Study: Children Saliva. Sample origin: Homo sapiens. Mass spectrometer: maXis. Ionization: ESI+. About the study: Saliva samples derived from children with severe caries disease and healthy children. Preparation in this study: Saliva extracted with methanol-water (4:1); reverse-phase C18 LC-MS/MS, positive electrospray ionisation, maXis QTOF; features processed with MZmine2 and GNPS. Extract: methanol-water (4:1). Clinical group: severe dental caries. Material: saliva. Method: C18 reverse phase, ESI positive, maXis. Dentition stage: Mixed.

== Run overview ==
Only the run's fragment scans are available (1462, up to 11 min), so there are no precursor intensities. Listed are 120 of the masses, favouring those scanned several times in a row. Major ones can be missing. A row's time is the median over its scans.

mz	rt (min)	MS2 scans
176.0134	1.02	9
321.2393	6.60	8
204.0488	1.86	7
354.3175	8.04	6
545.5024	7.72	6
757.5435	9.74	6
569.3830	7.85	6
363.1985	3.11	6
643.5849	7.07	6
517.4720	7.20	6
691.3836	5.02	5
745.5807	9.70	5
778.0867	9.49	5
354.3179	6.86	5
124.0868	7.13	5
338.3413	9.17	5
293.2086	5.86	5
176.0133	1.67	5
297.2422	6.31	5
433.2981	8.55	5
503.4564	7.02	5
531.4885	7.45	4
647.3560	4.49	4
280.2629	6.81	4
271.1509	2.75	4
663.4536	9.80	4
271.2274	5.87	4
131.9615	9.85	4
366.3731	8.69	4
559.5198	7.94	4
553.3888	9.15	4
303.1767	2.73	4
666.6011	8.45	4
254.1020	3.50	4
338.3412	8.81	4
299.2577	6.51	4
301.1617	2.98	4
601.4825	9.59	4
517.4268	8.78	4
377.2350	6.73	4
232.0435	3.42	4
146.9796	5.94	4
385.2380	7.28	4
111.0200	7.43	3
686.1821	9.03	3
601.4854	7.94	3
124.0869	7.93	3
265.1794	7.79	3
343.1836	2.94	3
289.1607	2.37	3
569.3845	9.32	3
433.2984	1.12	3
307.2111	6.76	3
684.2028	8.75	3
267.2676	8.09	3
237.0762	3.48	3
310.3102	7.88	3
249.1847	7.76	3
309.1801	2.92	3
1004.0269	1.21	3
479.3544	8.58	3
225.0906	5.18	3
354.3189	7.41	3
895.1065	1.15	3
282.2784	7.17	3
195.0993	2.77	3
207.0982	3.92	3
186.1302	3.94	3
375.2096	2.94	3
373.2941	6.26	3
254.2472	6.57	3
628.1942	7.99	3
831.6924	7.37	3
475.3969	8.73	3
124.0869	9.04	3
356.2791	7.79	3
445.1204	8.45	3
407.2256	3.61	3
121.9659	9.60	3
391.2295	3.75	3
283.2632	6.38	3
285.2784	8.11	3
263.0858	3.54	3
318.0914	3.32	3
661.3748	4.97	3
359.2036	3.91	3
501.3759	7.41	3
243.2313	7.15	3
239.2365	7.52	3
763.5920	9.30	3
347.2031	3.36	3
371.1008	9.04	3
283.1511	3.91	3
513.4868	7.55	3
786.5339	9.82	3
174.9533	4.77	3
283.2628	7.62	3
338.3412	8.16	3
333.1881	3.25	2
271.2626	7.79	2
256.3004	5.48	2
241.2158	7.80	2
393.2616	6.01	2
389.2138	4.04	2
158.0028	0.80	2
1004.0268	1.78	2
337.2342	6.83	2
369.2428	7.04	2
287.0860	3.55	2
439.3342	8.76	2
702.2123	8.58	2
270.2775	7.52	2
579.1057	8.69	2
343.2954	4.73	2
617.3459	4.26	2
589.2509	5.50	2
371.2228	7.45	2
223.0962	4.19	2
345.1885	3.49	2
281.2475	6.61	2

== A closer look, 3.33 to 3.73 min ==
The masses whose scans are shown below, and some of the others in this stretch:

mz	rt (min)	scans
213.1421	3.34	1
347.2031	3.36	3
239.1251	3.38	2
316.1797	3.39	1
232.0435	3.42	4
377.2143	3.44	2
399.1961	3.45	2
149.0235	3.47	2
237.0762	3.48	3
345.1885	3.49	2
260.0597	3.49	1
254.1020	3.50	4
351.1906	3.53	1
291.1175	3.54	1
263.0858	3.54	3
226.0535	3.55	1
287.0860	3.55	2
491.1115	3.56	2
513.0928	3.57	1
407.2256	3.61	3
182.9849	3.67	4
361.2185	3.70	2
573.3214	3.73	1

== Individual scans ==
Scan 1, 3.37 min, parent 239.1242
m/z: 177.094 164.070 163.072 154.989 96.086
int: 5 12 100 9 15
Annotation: Ion formula probably C11H20NaO4+. A better scan would help confirm this. Confidence 0.83.
Peak assignments:
163.072: C8H12NaO2+ (C3H8O2 lost)

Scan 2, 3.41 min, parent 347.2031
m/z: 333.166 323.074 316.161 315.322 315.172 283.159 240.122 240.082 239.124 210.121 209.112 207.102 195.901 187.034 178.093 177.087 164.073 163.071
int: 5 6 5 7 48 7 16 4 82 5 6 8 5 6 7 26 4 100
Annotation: Tentatively COCNc1nc(N(COC)COC)nc(N(COC)COC)n1 (C13H26N6O5, [M+H]+). Confidence 0.66.
Candidates for C13H26N6O5 [M+H]+, with the chance of each:
0.66 COCNc1nc(N(COC)COC)nc(N(COC)COC)n1
0.34 something else
Peak assignments:
316.161: C12H22N5O5+ (CH5N lost)
187.034: C6H7N2O5+
163.071: C5H11N2O4+

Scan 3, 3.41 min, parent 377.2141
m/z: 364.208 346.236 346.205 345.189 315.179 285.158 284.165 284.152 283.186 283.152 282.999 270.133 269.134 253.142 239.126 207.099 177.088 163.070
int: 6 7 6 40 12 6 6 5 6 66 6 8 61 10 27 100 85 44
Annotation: Level 3: C14H28N6O6 | [M+H]+ | COCN(CO)c1nc(N(COC)COC)nc(N(COC)COC)n1 or isomer.
Peak assignments:
283.152: C11H19N6O3+
253.142: C12H19N3O3+•
177.088: C7H9N6+

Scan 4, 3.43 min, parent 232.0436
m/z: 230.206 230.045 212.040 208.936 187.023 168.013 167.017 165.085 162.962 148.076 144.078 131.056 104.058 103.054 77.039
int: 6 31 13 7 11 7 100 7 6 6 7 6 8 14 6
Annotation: Composition C9H11FNO3S+; not identified further. A better scan would help confirm this. Confidence 0.97.
Peak assignments:
187.023: C8H8FO2S+ (CH3NO lost)
168.013: C4H7FNO3S+ (C5H4 lost)

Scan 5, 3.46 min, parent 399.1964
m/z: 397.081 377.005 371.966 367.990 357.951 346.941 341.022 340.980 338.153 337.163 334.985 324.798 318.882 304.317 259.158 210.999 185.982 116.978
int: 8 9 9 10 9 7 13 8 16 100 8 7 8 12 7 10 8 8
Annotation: Elutes with scan 3, and the two masses fit one molecule, C14H28N6O6, as [M+H]+ there and [M+Na]+ here. So this ion is probably C14H28N6NaO6+.

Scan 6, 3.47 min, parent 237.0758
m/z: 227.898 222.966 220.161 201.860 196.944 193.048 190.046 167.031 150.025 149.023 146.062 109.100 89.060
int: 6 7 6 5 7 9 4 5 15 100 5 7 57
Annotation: Ion C12H13O5+, likely [M+H]+ of C12H12O5; structure open. A better scan would help confirm this. Confidence 0.82.
Peak assignments:
149.023: C8H5O3+ (C4H8O2 lost)
89.060: C4H9O2+

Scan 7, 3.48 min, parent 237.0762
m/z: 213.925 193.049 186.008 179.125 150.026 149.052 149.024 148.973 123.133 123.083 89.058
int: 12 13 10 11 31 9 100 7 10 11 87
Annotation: Composition C12H13O5+; not identified further. A better scan would help confirm this. Some main peaks are unassigned, so the spectrum may be mixed.

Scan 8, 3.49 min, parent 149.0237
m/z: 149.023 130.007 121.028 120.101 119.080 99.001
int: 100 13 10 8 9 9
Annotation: Composition C8H5O3+; not identified further.

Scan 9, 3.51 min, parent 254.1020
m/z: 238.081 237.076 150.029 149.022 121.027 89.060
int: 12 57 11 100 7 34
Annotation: Elutes with scan 6, and together they fit one molecule, C12H12O5, as [M+H]+ there and [M+NH4]+ here. That would make the ion C12H16NO5+.
Peak assignments:
237.076: C12H13O5+ (NH3 lost)
149.022: C8H5O3+
89.060: C4H9O2+

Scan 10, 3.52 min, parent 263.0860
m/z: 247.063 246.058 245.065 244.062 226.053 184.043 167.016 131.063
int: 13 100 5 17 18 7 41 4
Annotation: [M+NH4]+ of C10H12FNO3S, probably 4-(2-acetamidoethyl)benzenesulfonyl fluoride, CC(=O)NCCc1ccc(S(=O)(=O)F)cc1. Confidence 0.73.
Candidates for C10H12FNO3S [M+NH4]+, with the chance of each:
0.73 4-(2-acetamidoethyl)benzenesulfonyl fluoride, CC(=O)NCCc1ccc(S(=O)(=O)F)cc1
0.27 something else
Peak assignments:
246.058: C10H13FNO3S+ (NH3 lost)
131.063: C5H11N2S+

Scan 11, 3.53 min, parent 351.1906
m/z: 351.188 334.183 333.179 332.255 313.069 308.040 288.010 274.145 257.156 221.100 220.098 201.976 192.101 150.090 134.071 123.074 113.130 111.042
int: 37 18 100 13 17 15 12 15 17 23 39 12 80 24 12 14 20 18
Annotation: Ion formula probably C18H27N2O5+. A better scan would help confirm this.

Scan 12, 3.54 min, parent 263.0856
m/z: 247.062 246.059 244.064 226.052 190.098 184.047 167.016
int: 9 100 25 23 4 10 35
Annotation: [M+NH4]+ of C10H12FNO3S, probably 4-(2-acetamidoethyl)benzenesulfonyl fluoride, CC(=O)NCCc1ccc(S(=O)(=O)F)cc1. Confidence 0.74. Class: Benzene and substituted derivatives.
Candidates for C10H12FNO3S [M+NH4]+, with the chance of each:
0.74 4-(2-acetamidoethyl)benzenesulfonyl fluoride, CC(=O)NCCc1ccc(S(=O)(=O)F)cc1
0.26 something else
Peak assignments:
246.059: C10H13FNO3S+ (NH3 lost)
184.047: C8H9FN2S+•
167.016: C8H7O2S+

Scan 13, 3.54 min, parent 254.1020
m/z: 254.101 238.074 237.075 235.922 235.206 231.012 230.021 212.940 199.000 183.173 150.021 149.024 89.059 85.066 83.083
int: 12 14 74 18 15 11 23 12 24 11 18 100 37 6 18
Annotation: Comes out with scan 6, and together they fit one molecule, C12H12O5, as [M+H]+ there and [M+NH4]+ here. That would make the ion C12H16NO5+.
Peak assignments:
254.101: C12H16NO5+ (precursor)
237.075: C12H13O5+ (NH3 lost)
149.024: C8H5O3+
89.059: C4H9O2+

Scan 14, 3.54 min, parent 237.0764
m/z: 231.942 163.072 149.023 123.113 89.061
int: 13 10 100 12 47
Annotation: Ion C12H13O5+, likely [M+H]+ of C12H12O5; structure open. A better scan would help confirm this. Confidence 0.82.
Peak assignments:
149.023: C8H5O3+ (C4H8O2 lost)

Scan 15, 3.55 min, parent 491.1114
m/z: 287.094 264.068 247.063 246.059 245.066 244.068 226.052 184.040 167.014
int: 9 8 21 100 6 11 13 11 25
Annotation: Comes out with scan 10, and the two masses fit one molecule, C10H12FNO3S, as [M+NH4]+ there and [2M+H]+ here. Tentatively 4-(2-acetamidoethyl)benzenesulfonyl fluoride, CC(=O)NCCc1ccc(S(=O)(=O)F)cc1 (C10H12FNO3S, [2M+H]+). Another ion of the same compound would help confirm this. Confidence 0.51.

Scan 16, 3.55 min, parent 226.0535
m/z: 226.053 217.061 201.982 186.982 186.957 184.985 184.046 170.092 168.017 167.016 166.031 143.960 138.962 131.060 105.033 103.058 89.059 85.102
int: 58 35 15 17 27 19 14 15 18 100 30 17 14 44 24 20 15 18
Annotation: Ion formula probably C10H12NO3S+. Some main peaks are unassigned, so the spectrum may be mixed.

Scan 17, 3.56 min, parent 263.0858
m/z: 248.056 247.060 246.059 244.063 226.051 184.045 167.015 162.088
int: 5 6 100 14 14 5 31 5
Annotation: [M+NH4]+ of C10H12FNO3S, probably 4-(2-acetamidoethyl)benzenesulfonyl fluoride, CC(=O)NCCc1ccc(S(=O)(=O)F)cc1. Confidence 0.74. Class: Benzene and substituted derivatives.
Candidates for C10H12FNO3S [M+NH4]+, with the chance of each:
0.74 4-(2-acetamidoethyl)benzenesulfonyl fluoride, CC(=O)NCCc1ccc(S(=O)(=O)F)cc1
0.26 something else
Peak assignments:
246.059: C10H13FNO3S+ (NH3 lost)
184.045: C5H11FNO3S+ (C5H5N lost)

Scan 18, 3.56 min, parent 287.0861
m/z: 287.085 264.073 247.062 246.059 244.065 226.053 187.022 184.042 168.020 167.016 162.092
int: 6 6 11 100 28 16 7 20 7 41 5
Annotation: Candidate ion formulas, none certain: C15H15N2O2S+, score 0.19.

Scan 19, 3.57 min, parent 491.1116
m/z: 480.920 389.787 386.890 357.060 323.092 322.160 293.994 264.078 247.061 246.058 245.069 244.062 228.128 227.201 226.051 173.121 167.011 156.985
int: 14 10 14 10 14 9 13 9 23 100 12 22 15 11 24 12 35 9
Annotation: Elutes with scan 10, and the two masses fit one molecule, C10H12FNO3S, as [M+NH4]+ there and [2M+H]+ here. That would make the ion C20H25F2N2O6S2+.
Peak assignments:
322.160: C18H22F2NO2+

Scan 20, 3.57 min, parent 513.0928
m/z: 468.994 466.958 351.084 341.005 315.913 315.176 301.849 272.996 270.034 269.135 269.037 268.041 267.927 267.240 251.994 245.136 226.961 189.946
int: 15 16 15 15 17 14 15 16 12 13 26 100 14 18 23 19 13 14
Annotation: Comes out with scan 10, and together they fit one molecule, C10H12FNO3S, as [M+NH4]+ there and [2M+Na]+ here. Tentatively 4-(2-acetamidoethyl)benzenesulfonyl fluoride, CC(=O)NCCc1ccc(S(=O)(=O)F)cc1 (C10H12FNO3S, [2M+Na]+). Another ion of the same compound would help confirm this. Confidence 0.69.
Peak assignments:
315.176: C18H24F2NNa+•

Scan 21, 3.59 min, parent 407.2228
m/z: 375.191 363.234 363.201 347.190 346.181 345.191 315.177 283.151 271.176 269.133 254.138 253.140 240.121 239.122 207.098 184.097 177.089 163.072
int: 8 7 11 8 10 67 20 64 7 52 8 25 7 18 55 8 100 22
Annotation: Ion formula probably C15H31N6O7+. Confidence 0.63.
Candidates for C15H30N6O7 [M+H]+, with the chance of each:
0.26 COCOCN(COC)c1nc(N(CO)COC)nc(N(COC)COC)n1
0.74 something else
Peak assignments:
363.234: C14H31N6O5+ (CO2 lost)
347.190: C14H27N4O6+ (CH4N2O lost)
315.177: C12H23N6O4+ (C3H8O3 lost)
283.151: C10H23N2O7+
271.176: C12H23N4O3+
269.133: C9H21N2O7+
253.140: C9H21N2O6+
184.097: C9H14NO3+
177.089: C7H9N6+

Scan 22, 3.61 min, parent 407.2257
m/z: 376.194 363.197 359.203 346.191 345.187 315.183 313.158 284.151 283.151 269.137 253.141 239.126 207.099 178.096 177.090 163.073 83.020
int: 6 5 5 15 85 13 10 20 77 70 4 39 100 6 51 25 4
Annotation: Ion formula probably C15H31N6O7+. Confidence 0.63.
Candidates for C15H30N6O7 [M+H]+, with the chance of each:
0.26 COCOCN(COC)c1nc(N(CO)COC)nc(N(COC)COC)n1
0.74 something else
Peak assignments:
363.197: C13H27N6O6+ (C2H4O lost)
359.203: C14H27N6O5+ (CH4O2 lost)
345.187: C13H25N6O5+ (C2H6O2 lost)
283.151: C10H23N2O7+
253.141: C9H21N2O6+
207.099: C8H11N6O+
163.073: C6H7N6+

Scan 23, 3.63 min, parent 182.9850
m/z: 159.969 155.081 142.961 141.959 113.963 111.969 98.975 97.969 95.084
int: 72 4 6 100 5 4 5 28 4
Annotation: Likely inorganic or metal-containing ion. Confidence 0.80.

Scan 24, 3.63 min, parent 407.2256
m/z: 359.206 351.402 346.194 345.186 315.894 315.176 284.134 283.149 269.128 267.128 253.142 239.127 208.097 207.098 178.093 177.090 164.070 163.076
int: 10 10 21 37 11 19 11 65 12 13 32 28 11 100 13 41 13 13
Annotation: Ion formula probably C15H31N6O7+. A better scan would help confirm this. Confidence 0.73.
Candidates for C15H30N6O7 [M+H]+, with the chance of each:
0.31 COCOCN(COC)c1nc(N(CO)COC)nc(N(COC)COC)n1
0.69 something else
Peak assignments:
346.194: C13H26N6O5+•
345.186: C13H25N6O5+ (C2H6O2 lost)
315.176: C12H23N6O4+ (C3H8O3 lost)
283.149: C10H23N2O7+
267.128: C8H19N4O6+
208.097: C11H14NO3+
164.070: C9H10NO2+
163.076: C10H11O2+

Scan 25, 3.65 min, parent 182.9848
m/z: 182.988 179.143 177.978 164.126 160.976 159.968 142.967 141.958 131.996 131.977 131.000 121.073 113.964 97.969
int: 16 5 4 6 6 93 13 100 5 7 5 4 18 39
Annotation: Likely inorganic or metal-containing ion. Confidence 0.80.

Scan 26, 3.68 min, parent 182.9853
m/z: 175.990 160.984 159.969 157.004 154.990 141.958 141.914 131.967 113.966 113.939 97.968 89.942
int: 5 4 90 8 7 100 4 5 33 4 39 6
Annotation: Likely inorganic or metal-containing ion. Confidence 0.80.

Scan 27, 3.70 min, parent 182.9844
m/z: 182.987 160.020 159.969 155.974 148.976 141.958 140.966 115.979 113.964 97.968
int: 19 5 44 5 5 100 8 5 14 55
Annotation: Likely inorganic or metal-containing ion. Confidence 0.80.

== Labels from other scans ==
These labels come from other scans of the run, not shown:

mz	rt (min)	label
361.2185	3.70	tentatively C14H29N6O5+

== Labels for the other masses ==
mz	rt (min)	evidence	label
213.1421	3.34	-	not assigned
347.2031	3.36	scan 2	tentatively COCNc1nc(N(COC)COC)nc(N(COC)COC)n1, C13H26N6O5 [M+H]+, usually a lab contaminant
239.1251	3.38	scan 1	tentatively C11H20NaO4+
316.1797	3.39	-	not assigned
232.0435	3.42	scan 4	probably C9H11FNO3S+
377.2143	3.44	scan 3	tentatively COCN(CO)c1nc(N(COC)COC)nc(N(COC)COC)n1 or an isomer, C14H28N6O6 [M+H]+, usually a lab contaminant
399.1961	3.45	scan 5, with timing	probably [M+Na]+ of the molecule that gives 377.2143 (tentatively COCN(CO)c1nc(N(COC)COC)nc(N(COC)COC)n1 or an isomer), usually a lab contaminant
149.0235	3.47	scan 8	probably C8H5O3+
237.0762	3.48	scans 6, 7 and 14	probably C12H12O5 [M+H]+
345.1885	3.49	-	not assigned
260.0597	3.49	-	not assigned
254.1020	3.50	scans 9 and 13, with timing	probably [M+NH4]+ of the molecule that gives 237.0762 (C12H12O5)
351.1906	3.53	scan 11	tentatively C18H27N2O5+
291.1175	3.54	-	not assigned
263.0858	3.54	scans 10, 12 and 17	likely 4-(2-acetamidoethyl)benzenesulfonyl fluoride, C10H12FNO3S [M+NH4]+
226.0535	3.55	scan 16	tentatively C10H12NO3S+ (the spectrum may be mixed)
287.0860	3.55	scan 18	not assigned
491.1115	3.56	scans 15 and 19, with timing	probably [2M+H]+ of the molecule that gives 263.0858 (likely 4-(2-acetamidoethyl)benzenesulfonyl fluoride)
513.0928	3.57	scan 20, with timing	probably [2M+Na]+ of the molecule that gives 263.0858 (likely 4-(2-acetamidoethyl)benzenesulfonyl fluoride)
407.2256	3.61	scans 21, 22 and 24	tentatively C15H31N6O7+
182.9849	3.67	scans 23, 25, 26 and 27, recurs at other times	probably an inorganic or metal-containing ion (perhaps background, or a peak's tail)
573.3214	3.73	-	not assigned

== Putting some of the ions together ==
- At 3.44 min, 2 masses probably come from one molecule, tentatively COCN(CO)c1nc(N(COC)COC)nc(N(COC)COC)n1 or an isomer (C14H28N6O6), usually a lab contaminant: 377.2143 [M+H]+ and 399.1961 [M+Na]+.
- At 3.48 min, 2 masses probably come from one molecule, C12H12O5: 237.0762 [M+H]+ and 254.1020 [M+NH4]+.
- At 3.54 min, 3 masses probably come from one molecule, likely 4-(2-acetamidoethyl)benzenesulfonyl fluoride (C10H12FNO3S): 263.0858 [M+NH4]+, 491.1115 [2M+H]+ and 513.0928 [2M+Na]+.